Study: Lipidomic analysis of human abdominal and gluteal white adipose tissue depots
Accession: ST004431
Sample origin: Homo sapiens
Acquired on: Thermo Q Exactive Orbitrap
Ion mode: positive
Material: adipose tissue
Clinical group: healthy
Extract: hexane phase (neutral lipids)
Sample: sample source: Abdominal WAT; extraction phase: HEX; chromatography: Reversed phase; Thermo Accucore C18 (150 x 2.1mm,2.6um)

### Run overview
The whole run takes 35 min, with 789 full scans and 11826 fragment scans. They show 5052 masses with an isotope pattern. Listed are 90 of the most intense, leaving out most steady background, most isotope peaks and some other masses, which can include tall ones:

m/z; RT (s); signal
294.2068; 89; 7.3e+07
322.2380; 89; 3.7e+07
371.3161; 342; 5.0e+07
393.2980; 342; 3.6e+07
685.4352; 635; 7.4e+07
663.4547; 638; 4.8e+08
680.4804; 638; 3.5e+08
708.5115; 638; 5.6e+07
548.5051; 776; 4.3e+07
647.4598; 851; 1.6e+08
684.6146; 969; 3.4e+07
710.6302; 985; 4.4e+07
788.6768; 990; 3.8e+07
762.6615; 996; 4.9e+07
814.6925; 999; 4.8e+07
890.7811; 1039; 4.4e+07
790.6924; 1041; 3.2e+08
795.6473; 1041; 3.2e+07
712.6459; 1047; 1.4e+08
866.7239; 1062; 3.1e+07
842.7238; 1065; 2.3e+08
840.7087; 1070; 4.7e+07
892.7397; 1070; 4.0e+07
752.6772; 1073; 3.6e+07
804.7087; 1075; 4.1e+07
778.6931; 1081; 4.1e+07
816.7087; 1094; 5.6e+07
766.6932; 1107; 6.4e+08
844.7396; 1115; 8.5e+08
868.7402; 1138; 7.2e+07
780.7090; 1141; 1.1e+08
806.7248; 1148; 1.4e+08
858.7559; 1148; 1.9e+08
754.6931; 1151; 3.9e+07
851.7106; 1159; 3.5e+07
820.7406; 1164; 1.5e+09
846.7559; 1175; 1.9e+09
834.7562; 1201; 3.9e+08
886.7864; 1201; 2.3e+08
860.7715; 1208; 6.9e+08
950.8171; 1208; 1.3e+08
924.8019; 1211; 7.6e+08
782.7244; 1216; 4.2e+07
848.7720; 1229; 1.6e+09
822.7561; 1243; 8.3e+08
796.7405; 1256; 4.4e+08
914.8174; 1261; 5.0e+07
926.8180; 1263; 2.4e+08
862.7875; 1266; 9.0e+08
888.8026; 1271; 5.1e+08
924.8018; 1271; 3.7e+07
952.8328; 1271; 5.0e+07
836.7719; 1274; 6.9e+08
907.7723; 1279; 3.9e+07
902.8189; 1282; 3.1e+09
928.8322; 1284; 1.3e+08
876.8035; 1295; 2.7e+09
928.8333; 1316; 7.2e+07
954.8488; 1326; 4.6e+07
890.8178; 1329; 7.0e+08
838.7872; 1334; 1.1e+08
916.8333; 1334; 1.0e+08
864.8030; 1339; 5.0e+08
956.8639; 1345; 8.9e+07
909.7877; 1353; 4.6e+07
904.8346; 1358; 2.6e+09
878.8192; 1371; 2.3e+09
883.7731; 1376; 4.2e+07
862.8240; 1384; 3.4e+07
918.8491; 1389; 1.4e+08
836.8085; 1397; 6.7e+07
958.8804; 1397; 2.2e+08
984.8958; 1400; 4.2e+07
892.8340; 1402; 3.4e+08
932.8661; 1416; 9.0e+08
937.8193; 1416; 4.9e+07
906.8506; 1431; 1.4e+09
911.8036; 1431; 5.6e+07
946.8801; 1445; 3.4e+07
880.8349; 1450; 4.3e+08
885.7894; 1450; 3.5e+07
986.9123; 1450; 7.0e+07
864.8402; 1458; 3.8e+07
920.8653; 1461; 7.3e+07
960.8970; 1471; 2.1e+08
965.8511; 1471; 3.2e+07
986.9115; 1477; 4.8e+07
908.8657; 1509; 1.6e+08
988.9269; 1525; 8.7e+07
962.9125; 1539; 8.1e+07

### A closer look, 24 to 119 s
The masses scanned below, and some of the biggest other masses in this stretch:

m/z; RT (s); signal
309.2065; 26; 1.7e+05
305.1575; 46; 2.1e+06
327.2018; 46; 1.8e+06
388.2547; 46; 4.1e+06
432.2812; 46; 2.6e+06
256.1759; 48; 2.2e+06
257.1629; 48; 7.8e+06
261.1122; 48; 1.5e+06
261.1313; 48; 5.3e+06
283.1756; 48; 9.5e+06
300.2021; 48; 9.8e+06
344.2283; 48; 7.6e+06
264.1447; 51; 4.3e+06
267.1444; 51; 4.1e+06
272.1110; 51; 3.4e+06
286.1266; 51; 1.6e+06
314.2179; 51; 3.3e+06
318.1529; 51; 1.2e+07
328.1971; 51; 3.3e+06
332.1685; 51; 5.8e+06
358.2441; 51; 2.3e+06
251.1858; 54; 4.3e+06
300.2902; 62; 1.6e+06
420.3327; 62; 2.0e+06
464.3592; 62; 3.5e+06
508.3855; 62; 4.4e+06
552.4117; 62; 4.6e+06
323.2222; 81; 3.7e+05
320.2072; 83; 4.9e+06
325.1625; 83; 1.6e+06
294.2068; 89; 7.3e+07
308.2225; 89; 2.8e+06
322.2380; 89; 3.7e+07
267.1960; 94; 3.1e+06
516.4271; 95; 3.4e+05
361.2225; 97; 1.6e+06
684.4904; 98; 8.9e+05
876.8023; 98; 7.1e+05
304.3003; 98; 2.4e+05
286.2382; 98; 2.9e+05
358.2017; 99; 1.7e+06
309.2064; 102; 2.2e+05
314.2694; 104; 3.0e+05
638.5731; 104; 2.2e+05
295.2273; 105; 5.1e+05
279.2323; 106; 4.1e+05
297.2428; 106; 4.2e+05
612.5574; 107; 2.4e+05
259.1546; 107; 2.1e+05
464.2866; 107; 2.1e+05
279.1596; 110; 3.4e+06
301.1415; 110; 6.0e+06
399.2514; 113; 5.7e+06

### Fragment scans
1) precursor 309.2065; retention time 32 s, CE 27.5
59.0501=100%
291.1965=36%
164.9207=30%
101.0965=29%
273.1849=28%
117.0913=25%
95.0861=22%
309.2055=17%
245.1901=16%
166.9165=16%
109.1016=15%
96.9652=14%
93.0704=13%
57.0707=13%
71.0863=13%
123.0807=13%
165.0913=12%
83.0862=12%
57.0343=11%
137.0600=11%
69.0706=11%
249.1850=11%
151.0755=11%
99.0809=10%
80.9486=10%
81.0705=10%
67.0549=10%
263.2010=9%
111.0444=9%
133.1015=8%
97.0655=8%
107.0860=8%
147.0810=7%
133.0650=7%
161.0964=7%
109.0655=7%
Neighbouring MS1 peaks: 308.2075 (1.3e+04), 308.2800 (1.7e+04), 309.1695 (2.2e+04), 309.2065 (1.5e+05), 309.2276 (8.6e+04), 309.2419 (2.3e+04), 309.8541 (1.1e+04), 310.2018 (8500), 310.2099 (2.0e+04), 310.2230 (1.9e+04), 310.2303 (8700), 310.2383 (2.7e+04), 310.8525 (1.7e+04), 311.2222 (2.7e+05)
Losses from the precursor: H2O to 291.1965. Peaks explained: 291.1965 C18H27O3+, 117.0913 C6H13O2+, 109.1016 C8H13+, 101.0965 C6H13O+, 95.0861 C7H11+, 59.0501 C3H7O+. Ion formula probably C18H29O4+. The spectrum may be mixed.

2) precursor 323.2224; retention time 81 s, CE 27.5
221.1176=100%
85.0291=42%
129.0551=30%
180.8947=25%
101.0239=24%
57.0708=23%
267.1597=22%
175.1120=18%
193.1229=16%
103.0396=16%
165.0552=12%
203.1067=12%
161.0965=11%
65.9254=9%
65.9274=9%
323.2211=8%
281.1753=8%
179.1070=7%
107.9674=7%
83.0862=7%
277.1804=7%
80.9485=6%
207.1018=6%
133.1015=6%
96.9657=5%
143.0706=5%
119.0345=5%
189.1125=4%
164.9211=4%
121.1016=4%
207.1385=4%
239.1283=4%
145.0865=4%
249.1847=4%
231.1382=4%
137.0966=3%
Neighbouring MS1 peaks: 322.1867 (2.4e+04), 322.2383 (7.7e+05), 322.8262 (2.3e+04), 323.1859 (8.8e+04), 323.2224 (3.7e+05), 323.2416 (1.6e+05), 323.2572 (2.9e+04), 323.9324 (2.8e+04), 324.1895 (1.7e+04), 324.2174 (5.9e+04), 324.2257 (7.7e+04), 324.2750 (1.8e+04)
Assigned product ions: 221.1176 C13H17O3+, 129.0551 C6H9O3+, 101.0239 C4H5O3+, 85.0291 C4H5O2+. Ion C19H31O4+, likely [M+H]+ of C19H30O4; structure open.

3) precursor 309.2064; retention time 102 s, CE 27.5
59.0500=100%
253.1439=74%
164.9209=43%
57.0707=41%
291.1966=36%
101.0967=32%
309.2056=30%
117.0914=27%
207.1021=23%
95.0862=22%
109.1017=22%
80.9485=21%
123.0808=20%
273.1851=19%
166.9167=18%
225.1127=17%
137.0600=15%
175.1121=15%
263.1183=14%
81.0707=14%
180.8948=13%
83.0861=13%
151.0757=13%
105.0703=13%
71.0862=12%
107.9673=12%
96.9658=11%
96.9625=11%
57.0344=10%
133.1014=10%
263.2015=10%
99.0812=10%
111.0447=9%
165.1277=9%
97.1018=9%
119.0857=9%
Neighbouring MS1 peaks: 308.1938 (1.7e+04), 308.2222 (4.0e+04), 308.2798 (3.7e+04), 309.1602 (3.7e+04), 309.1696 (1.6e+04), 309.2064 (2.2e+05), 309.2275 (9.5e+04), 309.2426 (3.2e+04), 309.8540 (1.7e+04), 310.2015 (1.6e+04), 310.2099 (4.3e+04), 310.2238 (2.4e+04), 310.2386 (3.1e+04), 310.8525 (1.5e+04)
Composition C18H29O4+; not identified further.
Chance of each structure for C18H28O4 [M+H]+: 2,5-dihexyl-3,6-dihydroxycyclohexa-2,5-diene-1,4-dione, CCCCCCC1=C(O)C(=O)C(CCCCCC)=C(O)C1=O: 6%; CCCCCCCC(=O)C1=C(O)C(C)(C)C(=O)C(C)(C)C1=O: 4%; something else: 90%

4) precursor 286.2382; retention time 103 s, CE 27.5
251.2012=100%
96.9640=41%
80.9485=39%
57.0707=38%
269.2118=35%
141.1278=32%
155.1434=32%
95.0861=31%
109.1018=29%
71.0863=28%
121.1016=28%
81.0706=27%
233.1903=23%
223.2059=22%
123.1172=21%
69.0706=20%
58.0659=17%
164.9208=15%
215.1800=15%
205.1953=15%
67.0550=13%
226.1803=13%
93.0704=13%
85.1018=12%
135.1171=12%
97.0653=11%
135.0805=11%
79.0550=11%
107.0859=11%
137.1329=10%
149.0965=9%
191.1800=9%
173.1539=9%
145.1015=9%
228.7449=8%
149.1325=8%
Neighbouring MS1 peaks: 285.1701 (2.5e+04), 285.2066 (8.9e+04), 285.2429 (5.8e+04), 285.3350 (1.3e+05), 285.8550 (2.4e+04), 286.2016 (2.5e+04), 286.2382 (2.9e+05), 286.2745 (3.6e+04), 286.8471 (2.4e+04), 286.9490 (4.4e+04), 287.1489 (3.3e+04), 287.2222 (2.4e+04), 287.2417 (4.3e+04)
Ion C16H32NO3+, likely [M+NH4]+ of C16H28O3; structure open.

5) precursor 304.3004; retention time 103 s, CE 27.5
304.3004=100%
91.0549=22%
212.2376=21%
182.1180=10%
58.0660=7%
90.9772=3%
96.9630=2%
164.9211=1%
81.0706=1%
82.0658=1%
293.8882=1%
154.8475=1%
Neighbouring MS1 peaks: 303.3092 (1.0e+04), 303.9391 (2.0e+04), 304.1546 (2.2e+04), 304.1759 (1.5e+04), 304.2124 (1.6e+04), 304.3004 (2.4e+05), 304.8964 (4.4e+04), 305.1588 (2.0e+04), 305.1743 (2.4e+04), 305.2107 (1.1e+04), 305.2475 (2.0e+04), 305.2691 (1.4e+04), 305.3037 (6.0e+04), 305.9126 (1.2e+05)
Benzododecinium, CCCCCCCCCCCC[N+](C)(C)Cc1ccccc1 or a close isomer (C21H38N, [M]+).

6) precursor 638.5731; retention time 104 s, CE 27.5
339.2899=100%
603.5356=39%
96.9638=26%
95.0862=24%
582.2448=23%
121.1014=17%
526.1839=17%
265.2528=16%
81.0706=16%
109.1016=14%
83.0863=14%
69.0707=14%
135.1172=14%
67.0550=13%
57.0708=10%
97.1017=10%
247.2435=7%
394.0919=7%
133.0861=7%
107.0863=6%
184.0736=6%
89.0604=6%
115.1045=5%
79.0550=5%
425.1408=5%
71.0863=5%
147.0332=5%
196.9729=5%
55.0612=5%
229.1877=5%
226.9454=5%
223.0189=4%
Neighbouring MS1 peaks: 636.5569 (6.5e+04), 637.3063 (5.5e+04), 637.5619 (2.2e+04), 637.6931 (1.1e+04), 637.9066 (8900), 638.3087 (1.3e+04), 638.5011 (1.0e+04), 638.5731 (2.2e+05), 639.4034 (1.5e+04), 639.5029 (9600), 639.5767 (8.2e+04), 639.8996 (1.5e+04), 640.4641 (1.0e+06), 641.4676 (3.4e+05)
The fragments point to diacylglycerol: DG 18:1_18:1, C39H72O5, [M+NH4]+.

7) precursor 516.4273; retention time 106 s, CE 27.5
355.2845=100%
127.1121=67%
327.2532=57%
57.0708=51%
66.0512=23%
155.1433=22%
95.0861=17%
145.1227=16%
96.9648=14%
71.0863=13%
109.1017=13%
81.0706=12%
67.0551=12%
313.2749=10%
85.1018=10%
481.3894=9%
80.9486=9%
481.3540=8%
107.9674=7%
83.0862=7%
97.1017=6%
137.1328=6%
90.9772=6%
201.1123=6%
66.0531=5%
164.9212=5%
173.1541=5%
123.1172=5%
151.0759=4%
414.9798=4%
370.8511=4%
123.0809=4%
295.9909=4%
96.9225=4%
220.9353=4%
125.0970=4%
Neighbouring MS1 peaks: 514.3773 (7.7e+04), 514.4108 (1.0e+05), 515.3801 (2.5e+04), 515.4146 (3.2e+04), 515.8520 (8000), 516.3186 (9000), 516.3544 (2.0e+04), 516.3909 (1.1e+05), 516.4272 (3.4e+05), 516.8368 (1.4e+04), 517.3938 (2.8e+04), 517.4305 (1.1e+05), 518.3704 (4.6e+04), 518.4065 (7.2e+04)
Assigned ions: 155.1433 C10H19O+, 127.1121 C8H15O+, 57.0708 C4H9+. Composition C29H58NO6+; not identified further.

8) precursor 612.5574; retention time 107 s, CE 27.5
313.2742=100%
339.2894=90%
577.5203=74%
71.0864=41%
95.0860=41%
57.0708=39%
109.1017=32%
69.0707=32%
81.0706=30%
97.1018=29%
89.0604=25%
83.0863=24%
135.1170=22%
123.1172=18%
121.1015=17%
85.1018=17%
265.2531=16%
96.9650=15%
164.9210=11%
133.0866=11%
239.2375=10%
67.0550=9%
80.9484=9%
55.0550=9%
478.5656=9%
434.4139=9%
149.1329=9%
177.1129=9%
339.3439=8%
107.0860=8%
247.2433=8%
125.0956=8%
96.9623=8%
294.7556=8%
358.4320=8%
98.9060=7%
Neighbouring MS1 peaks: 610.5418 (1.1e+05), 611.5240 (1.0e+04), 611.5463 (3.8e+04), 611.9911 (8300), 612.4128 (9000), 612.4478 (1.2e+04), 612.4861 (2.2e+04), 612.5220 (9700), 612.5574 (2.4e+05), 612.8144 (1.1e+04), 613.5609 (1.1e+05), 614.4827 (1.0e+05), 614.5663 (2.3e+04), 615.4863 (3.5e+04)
Assigned ions: 577.5203 C37H69O4+, 313.2742 C19H37O3+. diacylglycerol; DG 16:0_18:1; C37H70O5; [M+NH4]+.

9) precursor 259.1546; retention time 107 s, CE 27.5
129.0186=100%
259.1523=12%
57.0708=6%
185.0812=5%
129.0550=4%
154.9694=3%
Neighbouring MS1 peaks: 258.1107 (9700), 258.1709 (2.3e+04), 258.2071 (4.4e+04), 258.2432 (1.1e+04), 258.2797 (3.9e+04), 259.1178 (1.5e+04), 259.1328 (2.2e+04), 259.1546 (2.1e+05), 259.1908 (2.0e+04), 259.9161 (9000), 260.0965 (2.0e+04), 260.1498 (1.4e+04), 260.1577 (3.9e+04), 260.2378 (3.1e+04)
Ion C13H23O5+, likely [M+H]+ of C13H22O5; structure open.
Chance of each structure for C13H22O5 [M+H]+: bis(2-methylpropyl) 3-oxopentanedioate, CC(C)COC(=O)CC(=O)CC(=O)OCC(C)C: 9%; dibutyl 3-oxopentanedioate, CCCCOC(=O)CC(=O)CC(=O)OCCCC: 8%; dibutyl 2-acetylpropanedioate, CCCCOC(=O)C(C(C)=O)C(=O)OCCCC: 6%; bis(2-methylpropyl) 2-acetylpropanedioate, CC(=O)C(C(=O)OCC(C)C)C(=O)OCC(C)C: 5%; something else: 72%

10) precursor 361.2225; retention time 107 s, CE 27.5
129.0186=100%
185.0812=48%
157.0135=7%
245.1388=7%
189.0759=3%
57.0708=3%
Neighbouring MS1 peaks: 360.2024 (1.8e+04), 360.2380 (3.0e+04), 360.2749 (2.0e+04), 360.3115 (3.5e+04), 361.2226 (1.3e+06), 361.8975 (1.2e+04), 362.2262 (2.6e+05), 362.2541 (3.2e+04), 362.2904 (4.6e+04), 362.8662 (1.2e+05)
Putatively Tributyl citrate (C18H32O7, [M+H]+): CCCCOC(=O)CC(O)(CC(=O)OCCCC)C(=O)OCCCC

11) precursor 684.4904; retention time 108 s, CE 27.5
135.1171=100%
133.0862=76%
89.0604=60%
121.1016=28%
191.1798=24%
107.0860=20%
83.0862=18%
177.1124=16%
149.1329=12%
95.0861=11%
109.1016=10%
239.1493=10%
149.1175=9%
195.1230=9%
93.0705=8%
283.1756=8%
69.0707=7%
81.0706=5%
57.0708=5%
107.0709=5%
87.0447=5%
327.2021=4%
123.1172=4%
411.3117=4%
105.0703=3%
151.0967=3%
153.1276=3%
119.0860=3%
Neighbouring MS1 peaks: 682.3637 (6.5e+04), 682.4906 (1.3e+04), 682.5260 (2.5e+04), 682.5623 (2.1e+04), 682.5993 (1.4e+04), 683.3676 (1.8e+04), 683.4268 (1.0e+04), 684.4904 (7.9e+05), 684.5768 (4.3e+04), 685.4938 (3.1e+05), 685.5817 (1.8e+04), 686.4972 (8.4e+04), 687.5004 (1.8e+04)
Fragment formulas: 191.1798 C14H23+, 133.0862 C6H13O3+, 89.0604 C4H9O2+. Ion C34H70NO12+, likely [M+NH4]+ of C34H66O12; structure open.
Chance of each structure for C34H66O12 [M+NH4]+: CC(C)CC(C)(C#CC(C)(CC(C)C)OCCOCCOCCOCCOCCO)OCCOCCOCCOCCOCCO: 35%; something else: 65%

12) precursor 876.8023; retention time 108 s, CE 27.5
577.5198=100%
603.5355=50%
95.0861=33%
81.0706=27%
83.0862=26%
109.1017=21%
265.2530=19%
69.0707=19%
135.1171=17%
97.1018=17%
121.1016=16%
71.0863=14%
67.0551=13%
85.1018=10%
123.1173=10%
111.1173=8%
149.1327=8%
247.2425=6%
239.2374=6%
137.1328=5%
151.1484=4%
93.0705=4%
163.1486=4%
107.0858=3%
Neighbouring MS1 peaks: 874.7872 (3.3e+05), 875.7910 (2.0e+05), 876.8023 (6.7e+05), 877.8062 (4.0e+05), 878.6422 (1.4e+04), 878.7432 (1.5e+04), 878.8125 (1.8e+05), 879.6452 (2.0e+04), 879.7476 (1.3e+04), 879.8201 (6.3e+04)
Lipid: TG 52:2 (C55H102O6, [M+NH4]+).

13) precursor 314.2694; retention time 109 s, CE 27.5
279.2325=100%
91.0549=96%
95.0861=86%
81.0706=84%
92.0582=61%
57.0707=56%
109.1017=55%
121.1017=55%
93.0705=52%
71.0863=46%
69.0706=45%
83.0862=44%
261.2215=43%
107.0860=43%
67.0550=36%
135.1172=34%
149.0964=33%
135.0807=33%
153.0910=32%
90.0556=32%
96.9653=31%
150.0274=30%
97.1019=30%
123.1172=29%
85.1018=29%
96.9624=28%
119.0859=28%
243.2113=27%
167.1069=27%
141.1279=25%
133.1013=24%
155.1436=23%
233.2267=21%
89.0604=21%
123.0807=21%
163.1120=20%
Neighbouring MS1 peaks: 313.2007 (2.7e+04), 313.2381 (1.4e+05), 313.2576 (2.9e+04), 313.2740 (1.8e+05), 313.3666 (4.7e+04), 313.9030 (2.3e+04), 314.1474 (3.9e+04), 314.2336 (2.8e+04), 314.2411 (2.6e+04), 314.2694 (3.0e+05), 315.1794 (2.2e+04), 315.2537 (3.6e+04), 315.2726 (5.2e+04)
Composition C18H36NO3+; not identified further.

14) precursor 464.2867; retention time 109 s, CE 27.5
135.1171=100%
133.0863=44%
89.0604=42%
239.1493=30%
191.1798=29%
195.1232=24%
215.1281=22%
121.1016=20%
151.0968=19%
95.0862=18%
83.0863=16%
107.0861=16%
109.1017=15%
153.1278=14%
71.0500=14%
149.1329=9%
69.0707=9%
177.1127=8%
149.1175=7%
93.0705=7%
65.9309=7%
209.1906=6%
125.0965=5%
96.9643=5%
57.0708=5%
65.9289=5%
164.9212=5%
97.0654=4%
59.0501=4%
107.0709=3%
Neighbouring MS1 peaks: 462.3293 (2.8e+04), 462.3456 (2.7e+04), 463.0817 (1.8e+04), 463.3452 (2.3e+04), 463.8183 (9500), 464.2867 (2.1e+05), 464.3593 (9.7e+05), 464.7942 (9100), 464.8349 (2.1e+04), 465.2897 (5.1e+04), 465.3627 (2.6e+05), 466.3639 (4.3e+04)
Ion formula probably C22H42NO9+. This ion alone may not settle the call. The spectrum may be mixed.

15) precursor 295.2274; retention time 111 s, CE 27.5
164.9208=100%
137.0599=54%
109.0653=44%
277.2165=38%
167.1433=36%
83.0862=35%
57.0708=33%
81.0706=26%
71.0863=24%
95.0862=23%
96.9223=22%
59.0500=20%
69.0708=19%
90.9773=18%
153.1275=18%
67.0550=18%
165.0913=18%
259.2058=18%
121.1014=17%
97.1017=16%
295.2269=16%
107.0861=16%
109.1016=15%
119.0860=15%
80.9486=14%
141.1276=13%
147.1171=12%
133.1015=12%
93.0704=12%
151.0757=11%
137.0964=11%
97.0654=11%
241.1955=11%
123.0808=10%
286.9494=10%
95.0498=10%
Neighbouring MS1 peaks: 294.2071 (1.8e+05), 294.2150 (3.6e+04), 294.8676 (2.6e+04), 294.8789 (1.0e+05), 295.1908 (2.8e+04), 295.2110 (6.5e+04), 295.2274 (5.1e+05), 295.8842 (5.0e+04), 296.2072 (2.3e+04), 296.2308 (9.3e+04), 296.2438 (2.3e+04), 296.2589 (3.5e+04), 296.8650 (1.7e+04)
Losses from the precursor: 3 H2O to 241.1955. Composition C18H31O3+; not identified further.

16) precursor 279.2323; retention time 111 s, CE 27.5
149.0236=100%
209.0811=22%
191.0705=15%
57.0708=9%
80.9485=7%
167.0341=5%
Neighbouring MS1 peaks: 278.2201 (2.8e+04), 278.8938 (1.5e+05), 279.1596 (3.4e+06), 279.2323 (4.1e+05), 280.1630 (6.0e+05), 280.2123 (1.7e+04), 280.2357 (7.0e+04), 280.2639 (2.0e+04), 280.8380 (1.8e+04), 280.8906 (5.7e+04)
Composition C18H31O2+; not identified further. This scan alone may not settle the call. Much of the strong signal is not assigned to this ion. The spectrum may be mixed.

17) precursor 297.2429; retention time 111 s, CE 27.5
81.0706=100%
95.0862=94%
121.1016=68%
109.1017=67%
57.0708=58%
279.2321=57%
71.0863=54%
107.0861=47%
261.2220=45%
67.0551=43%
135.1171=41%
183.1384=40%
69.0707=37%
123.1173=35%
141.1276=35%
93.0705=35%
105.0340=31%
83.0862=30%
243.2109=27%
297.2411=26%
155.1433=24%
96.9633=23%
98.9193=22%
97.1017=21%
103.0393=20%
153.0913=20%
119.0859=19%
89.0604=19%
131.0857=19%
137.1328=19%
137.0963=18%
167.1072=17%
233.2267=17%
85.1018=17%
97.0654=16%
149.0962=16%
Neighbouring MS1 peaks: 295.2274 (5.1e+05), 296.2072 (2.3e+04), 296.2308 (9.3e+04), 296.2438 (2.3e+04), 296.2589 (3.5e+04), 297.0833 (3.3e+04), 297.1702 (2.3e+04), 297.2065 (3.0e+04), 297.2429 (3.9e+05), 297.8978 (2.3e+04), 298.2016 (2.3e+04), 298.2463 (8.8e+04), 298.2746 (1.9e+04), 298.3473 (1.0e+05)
Composition C18H33O3+; not identified further.

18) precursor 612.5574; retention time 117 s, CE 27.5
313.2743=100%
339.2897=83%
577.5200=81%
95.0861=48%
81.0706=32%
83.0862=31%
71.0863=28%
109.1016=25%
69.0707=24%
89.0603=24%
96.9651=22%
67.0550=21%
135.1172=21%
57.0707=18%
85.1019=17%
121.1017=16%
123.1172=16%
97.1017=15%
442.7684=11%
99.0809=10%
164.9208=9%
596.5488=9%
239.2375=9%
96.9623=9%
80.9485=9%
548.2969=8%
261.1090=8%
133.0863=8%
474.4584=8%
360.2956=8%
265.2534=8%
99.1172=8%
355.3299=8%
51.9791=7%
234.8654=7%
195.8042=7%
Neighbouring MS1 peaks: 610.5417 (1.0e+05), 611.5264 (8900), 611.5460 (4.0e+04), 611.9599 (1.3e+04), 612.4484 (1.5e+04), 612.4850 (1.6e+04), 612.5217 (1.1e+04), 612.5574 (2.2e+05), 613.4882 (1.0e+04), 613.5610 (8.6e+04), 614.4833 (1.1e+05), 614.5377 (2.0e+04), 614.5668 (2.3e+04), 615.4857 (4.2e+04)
diacylglycerol; DG 16:0_18:1; C37H70O5; [M+NH4]+.

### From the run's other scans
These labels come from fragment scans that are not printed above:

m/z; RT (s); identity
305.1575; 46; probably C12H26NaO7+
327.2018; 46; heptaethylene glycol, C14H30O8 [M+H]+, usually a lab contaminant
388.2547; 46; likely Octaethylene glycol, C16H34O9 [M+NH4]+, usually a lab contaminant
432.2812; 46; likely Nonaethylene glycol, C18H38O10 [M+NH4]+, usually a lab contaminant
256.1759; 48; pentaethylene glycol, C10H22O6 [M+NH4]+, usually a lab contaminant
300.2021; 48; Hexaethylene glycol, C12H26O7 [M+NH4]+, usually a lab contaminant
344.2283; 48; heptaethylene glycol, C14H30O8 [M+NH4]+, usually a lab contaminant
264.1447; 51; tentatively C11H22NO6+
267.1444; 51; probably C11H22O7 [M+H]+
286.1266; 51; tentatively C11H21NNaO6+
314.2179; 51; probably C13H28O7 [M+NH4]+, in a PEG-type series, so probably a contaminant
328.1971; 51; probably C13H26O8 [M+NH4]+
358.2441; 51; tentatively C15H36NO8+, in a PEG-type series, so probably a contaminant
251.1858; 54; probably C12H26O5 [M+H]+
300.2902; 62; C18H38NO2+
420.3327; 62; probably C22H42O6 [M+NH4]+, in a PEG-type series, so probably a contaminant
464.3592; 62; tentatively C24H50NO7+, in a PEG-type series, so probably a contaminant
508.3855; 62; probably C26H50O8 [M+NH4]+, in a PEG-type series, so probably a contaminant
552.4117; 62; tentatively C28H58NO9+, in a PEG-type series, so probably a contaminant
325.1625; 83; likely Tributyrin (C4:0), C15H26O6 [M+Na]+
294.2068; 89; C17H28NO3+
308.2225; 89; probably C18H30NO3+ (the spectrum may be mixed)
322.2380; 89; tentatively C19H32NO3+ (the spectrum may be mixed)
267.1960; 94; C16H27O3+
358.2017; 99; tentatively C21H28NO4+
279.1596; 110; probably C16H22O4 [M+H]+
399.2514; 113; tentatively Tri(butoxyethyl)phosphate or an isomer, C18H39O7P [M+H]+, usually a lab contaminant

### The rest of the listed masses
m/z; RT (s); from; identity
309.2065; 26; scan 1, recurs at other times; tentatively C18H29O4+ (the spectrum may be mixed) (perhaps background, or a peak's tail)
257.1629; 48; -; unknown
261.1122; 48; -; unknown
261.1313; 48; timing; probably [M+Na]+ of the molecule that gives 256.1759 (pentaethylene glycol), usually a lab contaminant
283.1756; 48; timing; probably [M+H]+ of the molecule that gives 300.2021 (Hexaethylene glycol), usually a lab contaminant
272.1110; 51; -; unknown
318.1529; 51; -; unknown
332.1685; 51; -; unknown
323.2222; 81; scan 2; probably C19H30O4 [M+H]+
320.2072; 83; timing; probably [M+NH4]+ of the molecule that gives 325.1625 (likely Tributyrin (C4:0))
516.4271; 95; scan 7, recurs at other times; C29H58NO6+ (perhaps background, or a peak's tail)
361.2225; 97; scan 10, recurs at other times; putatively Tributyl citrate, C18H32O7 [M+H]+, usually a lab contaminant (perhaps background, or a peak's tail)
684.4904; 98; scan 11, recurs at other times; probably C34H66O12 [M+NH4]+ (perhaps background, or a peak's tail)
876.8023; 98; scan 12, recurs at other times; TG 52:2, C55H102O6 [M+NH4]+ (perhaps background, or a peak's tail)
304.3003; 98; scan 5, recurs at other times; Benzododecinium or an isomer, C21H38N [M]+, usually a lab contaminant (perhaps background, or a peak's tail)
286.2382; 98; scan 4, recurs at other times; probably C16H28O3 [M+NH4]+ (perhaps background, or a peak's tail)
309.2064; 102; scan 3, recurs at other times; C18H29O4+ (perhaps background, or a peak's tail)
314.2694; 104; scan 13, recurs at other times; C18H36NO3+ (perhaps background, or a peak's tail)
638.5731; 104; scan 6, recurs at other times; DG 18:1_18:1, C39H72O5 [M+NH4]+ (perhaps background, or a peak's tail)
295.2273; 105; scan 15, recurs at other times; C18H31O3+ (perhaps background, or a peak's tail)
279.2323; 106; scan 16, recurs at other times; probably C18H31O2+ (the spectrum may be mixed) (perhaps background, or a peak's tail)
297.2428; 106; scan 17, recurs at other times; C18H33O3+ (perhaps background, or a peak's tail)
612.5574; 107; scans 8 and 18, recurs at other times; DG 16:0_18:1, C37H70O5 [M+NH4]+ (perhaps background, or a peak's tail)
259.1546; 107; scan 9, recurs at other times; probably C13H22O5 [M+H]+ (perhaps background, or a peak's tail)
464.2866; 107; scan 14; tentatively C22H42NO9+ (the spectrum may be mixed)
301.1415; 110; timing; probably [M+Na]+ of the molecule that gives 279.1596 (C16H22O4)

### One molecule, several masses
- At 48 s, 2 masses probably come from one molecule, Hexaethylene glycol (C12H26O7), usually a lab contaminant: 300.2021 [M+NH4]+ and 283.1756 [M+H]+.
- At 48 s, 2 masses probably come from one molecule, pentaethylene glycol (C10H22O6), usually a lab contaminant: 256.1759 [M+NH4]+ and 261.1313 [M+Na]+.
- At 83 s, 2 masses probably come from one molecule, likely Tributyrin (C4:0) (C15H26O6): 325.1625 [M+Na]+ and 320.2072 [M+NH4]+.
- At 110 s, 2 masses probably come from one molecule, C16H22O4: 279.1596 [M+H]+ and 301.1415 [M+Na]+.